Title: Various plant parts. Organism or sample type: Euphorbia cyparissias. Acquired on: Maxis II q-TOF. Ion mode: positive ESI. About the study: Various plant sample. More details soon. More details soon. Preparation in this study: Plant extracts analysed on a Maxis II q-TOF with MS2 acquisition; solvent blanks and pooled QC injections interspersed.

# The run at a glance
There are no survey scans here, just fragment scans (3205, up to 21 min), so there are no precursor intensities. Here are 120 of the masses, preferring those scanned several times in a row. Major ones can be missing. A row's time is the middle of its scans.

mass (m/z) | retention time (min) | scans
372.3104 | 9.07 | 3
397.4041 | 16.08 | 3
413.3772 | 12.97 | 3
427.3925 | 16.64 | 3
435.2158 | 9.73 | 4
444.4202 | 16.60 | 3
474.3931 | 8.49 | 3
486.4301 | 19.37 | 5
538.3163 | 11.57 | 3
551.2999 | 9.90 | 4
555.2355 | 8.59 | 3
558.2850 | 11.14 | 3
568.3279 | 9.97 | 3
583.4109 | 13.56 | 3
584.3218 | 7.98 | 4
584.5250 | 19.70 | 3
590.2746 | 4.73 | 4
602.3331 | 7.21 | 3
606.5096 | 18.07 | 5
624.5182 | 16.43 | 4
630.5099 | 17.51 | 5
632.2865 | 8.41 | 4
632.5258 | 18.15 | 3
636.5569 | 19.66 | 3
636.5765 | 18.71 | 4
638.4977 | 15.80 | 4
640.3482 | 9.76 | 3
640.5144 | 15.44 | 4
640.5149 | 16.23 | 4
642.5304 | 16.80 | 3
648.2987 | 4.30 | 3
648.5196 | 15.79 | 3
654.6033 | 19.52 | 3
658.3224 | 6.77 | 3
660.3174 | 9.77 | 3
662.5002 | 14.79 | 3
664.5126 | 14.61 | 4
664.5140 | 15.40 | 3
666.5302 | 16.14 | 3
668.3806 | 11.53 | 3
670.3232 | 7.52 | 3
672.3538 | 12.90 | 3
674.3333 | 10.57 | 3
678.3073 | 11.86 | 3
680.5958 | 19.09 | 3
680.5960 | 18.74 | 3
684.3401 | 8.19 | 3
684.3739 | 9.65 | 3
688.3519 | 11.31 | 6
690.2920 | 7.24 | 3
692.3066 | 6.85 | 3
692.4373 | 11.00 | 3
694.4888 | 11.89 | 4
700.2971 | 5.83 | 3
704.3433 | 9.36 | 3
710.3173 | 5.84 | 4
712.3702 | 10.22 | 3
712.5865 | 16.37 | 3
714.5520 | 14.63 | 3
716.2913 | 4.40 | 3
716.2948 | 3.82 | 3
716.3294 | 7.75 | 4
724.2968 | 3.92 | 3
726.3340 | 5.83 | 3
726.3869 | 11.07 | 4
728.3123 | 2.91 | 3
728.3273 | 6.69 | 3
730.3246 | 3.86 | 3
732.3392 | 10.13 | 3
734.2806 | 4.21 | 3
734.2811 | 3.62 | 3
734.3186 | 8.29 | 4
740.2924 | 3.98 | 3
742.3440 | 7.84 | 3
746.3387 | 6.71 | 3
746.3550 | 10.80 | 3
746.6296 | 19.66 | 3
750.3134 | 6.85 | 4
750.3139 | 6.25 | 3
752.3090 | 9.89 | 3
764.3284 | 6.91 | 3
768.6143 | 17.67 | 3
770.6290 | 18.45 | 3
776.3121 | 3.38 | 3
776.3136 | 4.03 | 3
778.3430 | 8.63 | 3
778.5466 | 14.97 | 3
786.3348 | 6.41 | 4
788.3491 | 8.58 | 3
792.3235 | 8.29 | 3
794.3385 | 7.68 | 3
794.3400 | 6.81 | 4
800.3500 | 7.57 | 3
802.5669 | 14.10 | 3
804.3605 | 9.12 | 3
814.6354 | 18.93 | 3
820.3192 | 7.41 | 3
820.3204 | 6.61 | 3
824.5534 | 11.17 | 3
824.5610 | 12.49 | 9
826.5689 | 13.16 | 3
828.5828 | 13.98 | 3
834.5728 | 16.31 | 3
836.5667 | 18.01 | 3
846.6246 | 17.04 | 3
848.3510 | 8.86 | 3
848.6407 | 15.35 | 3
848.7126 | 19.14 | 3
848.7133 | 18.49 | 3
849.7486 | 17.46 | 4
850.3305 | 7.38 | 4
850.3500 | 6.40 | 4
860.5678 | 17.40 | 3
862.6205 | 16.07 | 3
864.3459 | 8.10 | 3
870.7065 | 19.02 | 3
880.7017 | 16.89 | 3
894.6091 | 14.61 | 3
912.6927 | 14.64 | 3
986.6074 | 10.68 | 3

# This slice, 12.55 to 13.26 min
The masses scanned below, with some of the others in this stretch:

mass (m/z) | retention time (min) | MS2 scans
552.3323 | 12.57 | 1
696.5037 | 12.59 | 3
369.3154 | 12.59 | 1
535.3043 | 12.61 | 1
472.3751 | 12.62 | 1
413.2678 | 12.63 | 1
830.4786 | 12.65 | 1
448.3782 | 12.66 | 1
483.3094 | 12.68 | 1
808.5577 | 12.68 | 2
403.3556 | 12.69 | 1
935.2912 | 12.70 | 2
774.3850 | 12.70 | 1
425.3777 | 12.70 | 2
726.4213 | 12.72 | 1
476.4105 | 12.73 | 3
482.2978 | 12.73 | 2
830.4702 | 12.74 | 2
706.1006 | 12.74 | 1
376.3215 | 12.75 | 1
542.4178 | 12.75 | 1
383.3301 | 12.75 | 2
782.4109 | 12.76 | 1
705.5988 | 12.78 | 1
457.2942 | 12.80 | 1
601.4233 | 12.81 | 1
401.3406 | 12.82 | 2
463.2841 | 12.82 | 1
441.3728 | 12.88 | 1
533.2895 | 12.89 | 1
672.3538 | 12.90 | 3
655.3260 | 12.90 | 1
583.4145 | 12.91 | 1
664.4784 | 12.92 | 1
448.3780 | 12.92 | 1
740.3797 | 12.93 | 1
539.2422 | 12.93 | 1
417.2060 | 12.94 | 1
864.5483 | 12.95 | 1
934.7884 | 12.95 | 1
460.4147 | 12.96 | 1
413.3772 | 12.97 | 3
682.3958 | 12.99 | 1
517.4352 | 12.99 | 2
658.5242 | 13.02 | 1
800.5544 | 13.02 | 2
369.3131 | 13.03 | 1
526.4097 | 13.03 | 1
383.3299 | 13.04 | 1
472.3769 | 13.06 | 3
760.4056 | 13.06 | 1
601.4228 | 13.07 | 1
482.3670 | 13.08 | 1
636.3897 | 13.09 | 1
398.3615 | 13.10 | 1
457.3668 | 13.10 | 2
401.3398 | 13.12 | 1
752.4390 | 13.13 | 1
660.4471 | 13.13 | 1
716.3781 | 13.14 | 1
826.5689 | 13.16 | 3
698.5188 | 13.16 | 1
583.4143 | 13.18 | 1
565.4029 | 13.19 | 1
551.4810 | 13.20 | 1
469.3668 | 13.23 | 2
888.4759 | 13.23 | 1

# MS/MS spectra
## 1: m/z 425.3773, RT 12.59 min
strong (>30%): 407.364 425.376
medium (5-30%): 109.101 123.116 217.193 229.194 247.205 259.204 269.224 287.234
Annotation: Composition C30H49O+; not identified further. Confidence 1.00.
Assigned peaks: 109.101 C8H13+; 123.116 C9H15+; 217.193 C16H25+; 229.194 C17H25+; 247.205 C17H27O+; 259.204 C18H27O+; 407.364 C30H47+ loss of H2O; 425.376 C30H49O+ precursor

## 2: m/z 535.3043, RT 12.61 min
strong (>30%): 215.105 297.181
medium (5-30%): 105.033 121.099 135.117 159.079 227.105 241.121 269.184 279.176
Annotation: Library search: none. No confident formula. Small ions: 135.117 C10H15+.

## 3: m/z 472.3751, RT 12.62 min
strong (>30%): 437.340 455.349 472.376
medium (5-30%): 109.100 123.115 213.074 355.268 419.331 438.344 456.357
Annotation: Likely formula C30H46O3 ([M+NH4]+, ion C30H50NO3+). Confidence 0.92.
Assigned peaks: 419.331 C30H43O+ loss of 2 H2O + NH3; 437.340 C30H45O2+ loss of H2O + NH3; 455.349 C30H47O3+ loss of NH3; 456.357 C30H48O3+•; 472.376 C30H50NO3+ precursor

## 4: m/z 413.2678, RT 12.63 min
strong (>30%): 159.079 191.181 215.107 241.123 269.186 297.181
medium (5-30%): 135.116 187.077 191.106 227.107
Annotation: Tentative composition C26H37O4+. Confidence 0.60.
Assigned peaks: 135.116 C10H15+; 159.079 C11H11O+; 187.077 C12H11O2+; 191.106 C12H15O2+; 191.181 C14H23+; 215.107 C14H15O2+; 227.107 C15H15O2+; 241.123 C16H17O2+

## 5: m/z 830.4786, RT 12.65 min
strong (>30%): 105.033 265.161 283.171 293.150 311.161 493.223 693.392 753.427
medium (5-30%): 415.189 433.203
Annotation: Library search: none. No confident formula.

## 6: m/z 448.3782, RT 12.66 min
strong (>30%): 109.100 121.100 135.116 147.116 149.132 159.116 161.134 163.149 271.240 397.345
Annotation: Likely formula C28H46O3 ([M+NH4]+, ion C28H50NO3+). Confidence 0.96. Likely class: Steroids and steroid derivatives.
Assigned peaks: 121.100 C9H13+; 135.116 C10H15+; 147.116 C11H15+; 149.132 C11H17+; 159.116 C12H15+; 161.134 C12H17+; 163.149 C12H19+; 271.240 C20H31+

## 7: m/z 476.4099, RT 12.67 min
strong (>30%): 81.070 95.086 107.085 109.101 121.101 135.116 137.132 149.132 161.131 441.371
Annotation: Composition C30H54NO3+; not identified further. Confidence 1.00.
Assigned peaks: 81.070 C6H9+; 95.086 C7H11+; 107.085 C8H11+; 109.101 C8H13+; 121.101 C9H13+; 135.116 C10H15+; 137.132 C10H17+; 149.132 C11H17+; 161.131 C12H17+; 441.371 C30H49O2+ loss of H2O + NH3

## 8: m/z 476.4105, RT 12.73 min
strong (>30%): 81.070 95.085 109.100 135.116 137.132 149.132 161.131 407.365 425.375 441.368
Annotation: Likely formula C30H50O3 ([M+NH4]+, ion C30H54NO3+). Confidence 0.96.
Assigned peaks: 81.070 C6H9+; 95.085 C7H11+; 109.100 C8H13+; 135.116 C10H15+; 137.132 C10H17+; 149.132 C11H17+

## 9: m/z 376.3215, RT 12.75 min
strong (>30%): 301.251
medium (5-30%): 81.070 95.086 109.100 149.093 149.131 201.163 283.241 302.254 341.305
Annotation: Tentative composition C24H42NO2+. Confidence 0.60.
Assigned peaks: 81.070 C6H9+; 95.086 C7H11+; 109.100 C8H13+; 201.163 C15H21+; 283.241 C21H31+; 301.251 C21H33O+ loss of C3H9NO

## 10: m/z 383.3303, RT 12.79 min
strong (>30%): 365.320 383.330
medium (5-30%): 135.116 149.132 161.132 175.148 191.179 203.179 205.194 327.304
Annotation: Composition C27H43O+; not identified further. Confidence 0.99.
Assigned peaks: 135.116 C10H15+; 149.132 C11H17+; 161.132 C12H17+; 175.148 C13H19+; 191.179 C14H23+; 203.179 C15H23+; 205.194 C15H25+; 327.304 C24H39+ loss of C3H4O; 365.320 C27H41+ loss of H2O; 383.330 C27H43O+ precursor

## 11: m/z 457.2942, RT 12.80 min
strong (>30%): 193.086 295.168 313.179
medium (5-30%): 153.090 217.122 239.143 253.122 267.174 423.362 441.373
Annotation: Composition C28H41O5+; not identified further. Confidence 0.95.
Assigned peaks: 153.090 C9H13O2+; 193.086 C11H13O3+; 217.122 C14H17O2+; 239.143 C17H19O+; 253.122 C17H17O2+; 267.174 C19H23O+; 295.168 C20H23O2+; 313.179 C20H25O3+

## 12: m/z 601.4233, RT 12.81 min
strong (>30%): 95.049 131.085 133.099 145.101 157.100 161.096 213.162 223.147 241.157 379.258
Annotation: Composition C40H57O4+; not identified further. Confidence 1.00.
Assigned peaks: 95.049 C6H7O+; 131.085 C10H11+; 145.101 C11H13+; 161.096 C11H13O+; 223.147 C17H19+; 241.157 C17H21O+

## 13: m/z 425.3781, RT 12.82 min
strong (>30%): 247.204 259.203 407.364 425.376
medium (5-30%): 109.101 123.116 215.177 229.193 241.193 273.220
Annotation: Composition C30H49O+; not identified further. Confidence 1.00.
Assigned peaks: 109.101 C8H13+; 123.116 C9H15+; 229.193 C17H25+; 241.193 C18H25+; 247.204 C17H27O+; 273.220 C19H29O+; 407.364 C30H47+ loss of H2O; 425.376 C30H49O+ precursor

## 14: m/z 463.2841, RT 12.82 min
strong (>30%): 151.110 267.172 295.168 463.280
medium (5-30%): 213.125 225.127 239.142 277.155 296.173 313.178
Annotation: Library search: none. No confident formula.

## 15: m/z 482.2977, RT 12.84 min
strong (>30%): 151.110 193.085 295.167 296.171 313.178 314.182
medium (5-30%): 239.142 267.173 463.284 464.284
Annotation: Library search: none. Candidate ion formulas, none certain: C26H41N3NaO4+ 0.12.

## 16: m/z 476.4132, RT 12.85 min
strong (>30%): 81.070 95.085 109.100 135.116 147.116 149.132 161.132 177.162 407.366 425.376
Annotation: Likely formula C30H50O3 ([M+NH4]+, ion C30H54NO3+). Confidence 0.96.
Assigned peaks: 81.070 C6H9+; 95.085 C7H11+; 109.100 C8H13+; 135.116 C10H15+; 147.116 C11H15+; 149.132 C11H17+; 161.132 C12H17+; 177.162 C13H21+

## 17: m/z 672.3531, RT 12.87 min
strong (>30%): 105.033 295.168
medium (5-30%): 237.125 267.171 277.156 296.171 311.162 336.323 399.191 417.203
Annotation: Likely formula C40H46O8 ([M+NH4]+, ion C40H50NO8+). Confidence 0.87. Likely class: Prenol lipids.
Assigned peaks: 105.033 C7H5O+; 295.168 C20H23O2+; 311.162 C20H23O3+; 399.191 C19H29NO8+•; 417.203 C27H29O4+

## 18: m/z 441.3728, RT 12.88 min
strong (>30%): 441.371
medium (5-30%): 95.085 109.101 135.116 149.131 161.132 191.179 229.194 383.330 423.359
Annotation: Composition C30H49O2+; not identified further. Confidence 0.99. Likely class: Prenol lipids.
Assigned peaks: 95.085 C7H11+; 109.101 C8H13+; 135.116 C10H15+; 149.131 C11H17+; 161.132 C12H17+; 191.179 C14H23+; 229.194 C17H25+; 383.330 C27H43O+ loss of C3H6O; 423.359 C30H47O+ loss of H2O; 441.371 C30H49O2+ precursor

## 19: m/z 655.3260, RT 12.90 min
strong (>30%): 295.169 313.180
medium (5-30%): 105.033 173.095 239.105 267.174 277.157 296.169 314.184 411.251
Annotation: Appears at about the same time as scan 17, and the two masses fit one molecule, C40H46O8, as [M+NH4]+ there and [M+H]+ here. That would make the ion C40H47O8+.
Assigned peaks: 105.033 C7H5O+; 173.095 C12H13O+; 239.105 C16H15O2+; 267.174 C19H23O+; 277.157 C20H21O+; 295.169 C20H23O2+; 313.180 C20H25O3+; 411.251 C26H35O4+

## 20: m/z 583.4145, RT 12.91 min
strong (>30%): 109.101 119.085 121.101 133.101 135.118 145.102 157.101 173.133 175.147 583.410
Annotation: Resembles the [M+H]+ spectrum of Astaxanthin (CC(C=CC=C(C)C=CC1C(C)C(=O)C(=O)CC1(C)C)=CC=CC=C(C)C=CC=C(C)C=CC1C(C)C(=O)C(=O)CC1(C)C, m/z 597.3938); the precursor differs by +H2 -O. Formula C40H54O3, [M+H]+. The link is tentative.
Assigned peaks: 109.101 C8H13+; 119.085 C9H11+; 121.101 C9H13+; 133.101 C10H13+; 135.118 C10H15+; 145.102 C11H13+; 157.101 C12H13+; 173.133 C13H17+; 175.147 C13H19+; 583.410 C40H55O3+ precursor

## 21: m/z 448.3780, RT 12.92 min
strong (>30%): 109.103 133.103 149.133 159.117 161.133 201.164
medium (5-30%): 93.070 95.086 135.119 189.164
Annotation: Composition C28H50NO3+; not identified further. Confidence 0.97.
Assigned peaks: 93.070 C7H9+; 95.086 C7H11+; 149.133 C11H17+; 159.117 C12H15+; 161.133 C12H17+; 189.164 C14H21+; 201.164 C15H21+

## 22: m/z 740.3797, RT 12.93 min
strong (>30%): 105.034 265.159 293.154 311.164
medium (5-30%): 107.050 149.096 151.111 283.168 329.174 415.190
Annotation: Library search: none. Candidate ion formulas, none certain: C44H54NO9+ 0.12. Small ions: 107.050 C7H7O+.

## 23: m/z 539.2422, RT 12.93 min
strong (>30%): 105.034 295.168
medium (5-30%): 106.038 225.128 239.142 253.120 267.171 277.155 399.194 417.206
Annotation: [M+H-H2O]+ of C34H36O7; a weak lead is Ingenol 3,20-dibenzoate, CC1=CC23C(=O)C(C=C(COC(=O)c4ccccc4)C(O)C2(O)C1OC(=O)c1ccccc1)C1C(CC3C)C1(C)C or something close to it. Confidence 0.50. Likely class: Prenol lipids.
Assigned peaks: 105.034 C7H5O+; 225.128 C16H17O+; 239.142 C17H19O+; 295.168 C20H23O2+; 399.194 C27H27O3+; 417.206 C27H29O4+
Chance of each structure for C34H36O7 [M+H-H2O]+: 16% Ingenol 3,20-dibenzoate, CC1=CC23C(=O)C(C=C(COC(=O)c4ccccc4)C(O)C2(O)C1OC(=O)c1ccccc1)C1C(CC3C)C1(C)C; 6% CC1=CC23C(=O)C(C=C(CO)C(O)C2(OC(=O)c2ccccc2)C1OC(=O)c1ccccc1)C1C(CC3C)C1(C)C; 3% CC1=CC23C(=O)C(C=C(C)C(OC(=O)c4ccccc4)C2(O)C1O)C1C(CC3C)C1(C)COC(=O)c1ccccc1; 75% not listed

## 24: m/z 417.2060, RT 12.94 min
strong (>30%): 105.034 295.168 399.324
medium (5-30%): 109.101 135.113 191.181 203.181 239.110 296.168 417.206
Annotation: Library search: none. No confident formula. Small ions: 109.101 C8H13+.

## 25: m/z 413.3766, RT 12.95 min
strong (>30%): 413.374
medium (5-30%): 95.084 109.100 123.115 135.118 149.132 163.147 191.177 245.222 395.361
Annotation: Composition C29H49O+; not identified further. This scan alone may not settle the call.

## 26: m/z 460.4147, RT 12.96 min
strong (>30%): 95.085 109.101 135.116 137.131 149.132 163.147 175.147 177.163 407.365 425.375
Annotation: Likely formula C30H50O2 ([M+NH4]+, ion C30H54NO2+). Confidence 0.95. Likely class: Prenol lipids.
Assigned peaks: 95.085 C7H11+; 109.101 C8H13+; 135.116 C10H15+; 149.132 C11H17+; 177.163 C13H21+; 407.365 C30H47+ loss of 2 H2O + NH3; 425.375 C30H49O+ loss of H2O + NH3
Chance of each structure for C30H50O2 [M+NH4]+: 10% diepoxysqualene, CC(=CCCC=C(C)CCC=C(C)CCC1OC1(C)C)CCC=C(C)CCC1OC1(C)C; 4% CC(=CCCC=C(C)CCC1OC1(C)C)CCC=C(C)CCC=C(C)CCC1OC1(C)C; 3% Lup-20(29)-ene-2alpha,3beta-diol, C=C(C)C1CCC2(C)CCC3(C)C(CCC4C5(C)CC(O)C(O)C(C)(C)C5CCC43C)C12; 83% not listed

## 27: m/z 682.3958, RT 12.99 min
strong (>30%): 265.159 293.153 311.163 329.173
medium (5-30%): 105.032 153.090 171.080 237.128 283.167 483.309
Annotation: Likely formula C39H52O9 ([M+NH4]+, ion C39H56NO9+). Confidence 0.98. Likely class: Prenol lipids.
Assigned peaks: 105.032 C7H5O+; 153.090 C9H13O2+; 171.080 C12H11O+; 237.128 C17H17O+; 265.159 C19H21O+; 283.167 C19H23O2+; 293.153 C20H21O2+; 311.163 C20H23O3+; 329.173 C20H25O4+; 483.309 C30H43O5+

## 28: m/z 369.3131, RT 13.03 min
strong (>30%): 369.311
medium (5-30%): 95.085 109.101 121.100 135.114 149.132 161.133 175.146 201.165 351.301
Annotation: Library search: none. Candidate ion formulas, none certain: C21H41N2O3+ 0.13; C24H42NaO+ 0.13. Small ions: 161.133 C12H17+, 95.085 C7H11+.

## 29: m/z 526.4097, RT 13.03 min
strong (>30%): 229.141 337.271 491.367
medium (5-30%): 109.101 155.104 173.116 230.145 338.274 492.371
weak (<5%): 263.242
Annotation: Composition C30H56NO6+; not identified further. This scan alone may not settle the call.

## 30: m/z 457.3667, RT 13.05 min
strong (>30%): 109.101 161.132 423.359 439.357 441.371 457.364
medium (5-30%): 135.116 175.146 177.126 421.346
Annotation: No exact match. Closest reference: Protopanaxatriol, CC(C)=CCCC(C)(O)C1CCC2(C)C1C(O)CC1C3(C)CCC(O)C(C)(C)C3C(O)CC12C ([M+H-H2O]+ 459.3833), shifted by -2.0157 (-H2). Ion formula C30H49O3+. The link is tentative.
Assigned peaks: 109.101 C8H13+; 135.116 C10H15+; 161.132 C12H17+; 177.126 C12H17O+; 421.346 C30H45O+ loss of 2 H2O; 439.357 C30H47O2+ loss of H2O; 457.364 C30H49O3+ precursor

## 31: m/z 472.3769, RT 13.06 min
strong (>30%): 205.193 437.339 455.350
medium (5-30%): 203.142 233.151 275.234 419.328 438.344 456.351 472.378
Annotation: Likely formula C30H46O3 ([M+NH4]+, ion C30H50NO3+). Confidence 0.95.
Assigned peaks: 203.142 C14H19O+; 419.328 C30H43O+ loss of 2 H2O + NH3; 437.339 C30H45O2+ loss of H2O + NH3; 455.350 C30H47O3+ loss of NH3; 472.378 C30H50NO3+ precursor

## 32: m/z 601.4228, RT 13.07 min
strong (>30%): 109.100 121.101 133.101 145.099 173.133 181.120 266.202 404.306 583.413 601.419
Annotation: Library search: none. Candidate ion formulas, none certain: C38H58NaO4+ 0.27. Neutral losses: H2O to 583.413. Small ions: 173.133 C13H17+, 133.101 C10H13+, 121.101 C9H13+.

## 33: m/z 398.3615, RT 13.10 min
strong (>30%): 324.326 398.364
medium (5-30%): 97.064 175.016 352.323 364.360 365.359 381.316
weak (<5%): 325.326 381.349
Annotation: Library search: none. Candidate ion formulas, none certain: C24H48NO3+ 0.79. If right, neutral C24H47NO3, [M+H]+. Assuming C24H48NO3+: fragment formulas: 352.323 C22H42NO2+, 324.326 C21H42NO+, 97.064 C6H9O+.

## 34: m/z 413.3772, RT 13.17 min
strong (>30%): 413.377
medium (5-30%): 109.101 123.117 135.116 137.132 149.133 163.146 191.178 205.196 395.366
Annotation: Likely formula C29H48O ([M+H]+, ion C29H49O+). Confidence 0.87.
Assigned peaks: 109.101 C8H13+; 123.117 C9H15+; 135.116 C10H15+; 137.132 C10H17+; 149.133 C11H17+; 191.178 C14H23+; 205.196 C15H25+; 395.366 C29H47+ loss of H2O; 413.377 C29H49O+ precursor

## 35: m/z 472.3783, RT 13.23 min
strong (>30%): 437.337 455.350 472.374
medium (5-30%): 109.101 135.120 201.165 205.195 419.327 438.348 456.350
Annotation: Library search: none. No confident formula. Neutral losses: NH3 to 455.350. Small ions: 109.101 C8H13+.

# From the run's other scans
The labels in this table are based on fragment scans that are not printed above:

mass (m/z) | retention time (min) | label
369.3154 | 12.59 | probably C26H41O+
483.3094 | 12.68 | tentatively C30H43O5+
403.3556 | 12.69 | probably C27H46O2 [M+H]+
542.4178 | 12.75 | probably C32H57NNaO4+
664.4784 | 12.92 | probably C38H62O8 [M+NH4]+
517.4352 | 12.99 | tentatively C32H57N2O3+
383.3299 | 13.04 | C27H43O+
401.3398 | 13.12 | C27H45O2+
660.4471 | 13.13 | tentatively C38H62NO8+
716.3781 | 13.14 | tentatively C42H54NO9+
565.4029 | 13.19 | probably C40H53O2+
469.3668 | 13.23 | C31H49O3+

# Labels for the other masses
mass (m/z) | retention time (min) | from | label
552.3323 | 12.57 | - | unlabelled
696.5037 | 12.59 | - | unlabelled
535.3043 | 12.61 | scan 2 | unlabelled
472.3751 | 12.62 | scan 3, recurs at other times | probably C30H46O3 [M+NH4]+ (perhaps background, or a peak's tail)
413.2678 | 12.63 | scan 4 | tentatively C26H37O4+
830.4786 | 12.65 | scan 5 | unlabelled
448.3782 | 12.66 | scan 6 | probably C28H46O3 [M+NH4]+
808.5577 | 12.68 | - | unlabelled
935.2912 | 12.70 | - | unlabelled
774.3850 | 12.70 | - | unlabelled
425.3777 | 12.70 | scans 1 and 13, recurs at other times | C30H49O+ (perhaps background, or a peak's tail)
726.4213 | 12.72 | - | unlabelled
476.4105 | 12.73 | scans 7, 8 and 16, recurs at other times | probably C30H50O3 [M+NH4]+ (perhaps background, or a peak's tail)
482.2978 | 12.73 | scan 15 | unlabelled
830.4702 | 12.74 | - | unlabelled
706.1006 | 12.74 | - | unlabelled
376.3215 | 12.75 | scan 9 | tentatively C24H42NO2+
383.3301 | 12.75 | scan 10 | C27H43O+
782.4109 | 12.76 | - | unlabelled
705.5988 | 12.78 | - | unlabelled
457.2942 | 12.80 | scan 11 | C28H41O5+
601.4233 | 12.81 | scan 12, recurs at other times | C40H57O4+ (perhaps background, or a peak's tail)
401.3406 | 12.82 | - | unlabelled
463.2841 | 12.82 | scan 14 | unlabelled
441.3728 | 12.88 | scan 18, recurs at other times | C30H49O2+ (perhaps background, or a peak's tail)
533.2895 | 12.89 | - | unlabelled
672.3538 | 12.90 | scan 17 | probably C40H46O8 [M+NH4]+
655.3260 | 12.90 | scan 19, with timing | probably [M+H]+ of the molecule that gives 672.3538 (C40H46O8)
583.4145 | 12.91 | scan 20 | probably C40H54O3 [M+H]+
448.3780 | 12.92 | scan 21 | C28H50NO3+
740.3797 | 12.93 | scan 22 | unlabelled
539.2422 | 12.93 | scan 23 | tentatively Ingenol 3,20-dibenzoate or an isomer, C34H36O7 [M+H-H2O]+
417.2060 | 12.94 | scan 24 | unlabelled
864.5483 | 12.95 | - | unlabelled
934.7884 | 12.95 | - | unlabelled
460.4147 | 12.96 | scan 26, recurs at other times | probably C30H50O2 [M+NH4]+ (perhaps background, or a peak's tail)
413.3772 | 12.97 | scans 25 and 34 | probably C29H48O [M+H]+
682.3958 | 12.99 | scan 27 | probably C39H52O9 [M+NH4]+
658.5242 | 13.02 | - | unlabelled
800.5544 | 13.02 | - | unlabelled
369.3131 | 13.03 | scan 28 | unlabelled
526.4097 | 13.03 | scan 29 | probably C30H56NO6+
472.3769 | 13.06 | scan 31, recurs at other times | probably C30H46O3 [M+NH4]+ (perhaps background, or a peak's tail)
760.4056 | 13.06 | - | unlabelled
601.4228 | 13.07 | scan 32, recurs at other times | unlabelled (perhaps background, or a peak's tail)
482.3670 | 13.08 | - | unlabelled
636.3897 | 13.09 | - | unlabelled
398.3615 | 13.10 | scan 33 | unlabelled
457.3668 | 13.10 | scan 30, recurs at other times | C30H49O3+ (perhaps background, or a peak's tail)
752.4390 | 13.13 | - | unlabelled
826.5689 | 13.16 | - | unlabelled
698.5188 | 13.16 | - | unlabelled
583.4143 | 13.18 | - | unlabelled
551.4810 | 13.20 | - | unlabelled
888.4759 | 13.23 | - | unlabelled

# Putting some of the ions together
- At 12.90 min, 2 masses probably come from one molecule, C40H46O8: 672.3538 [M+NH4]+ and 655.3260 [M+H]+.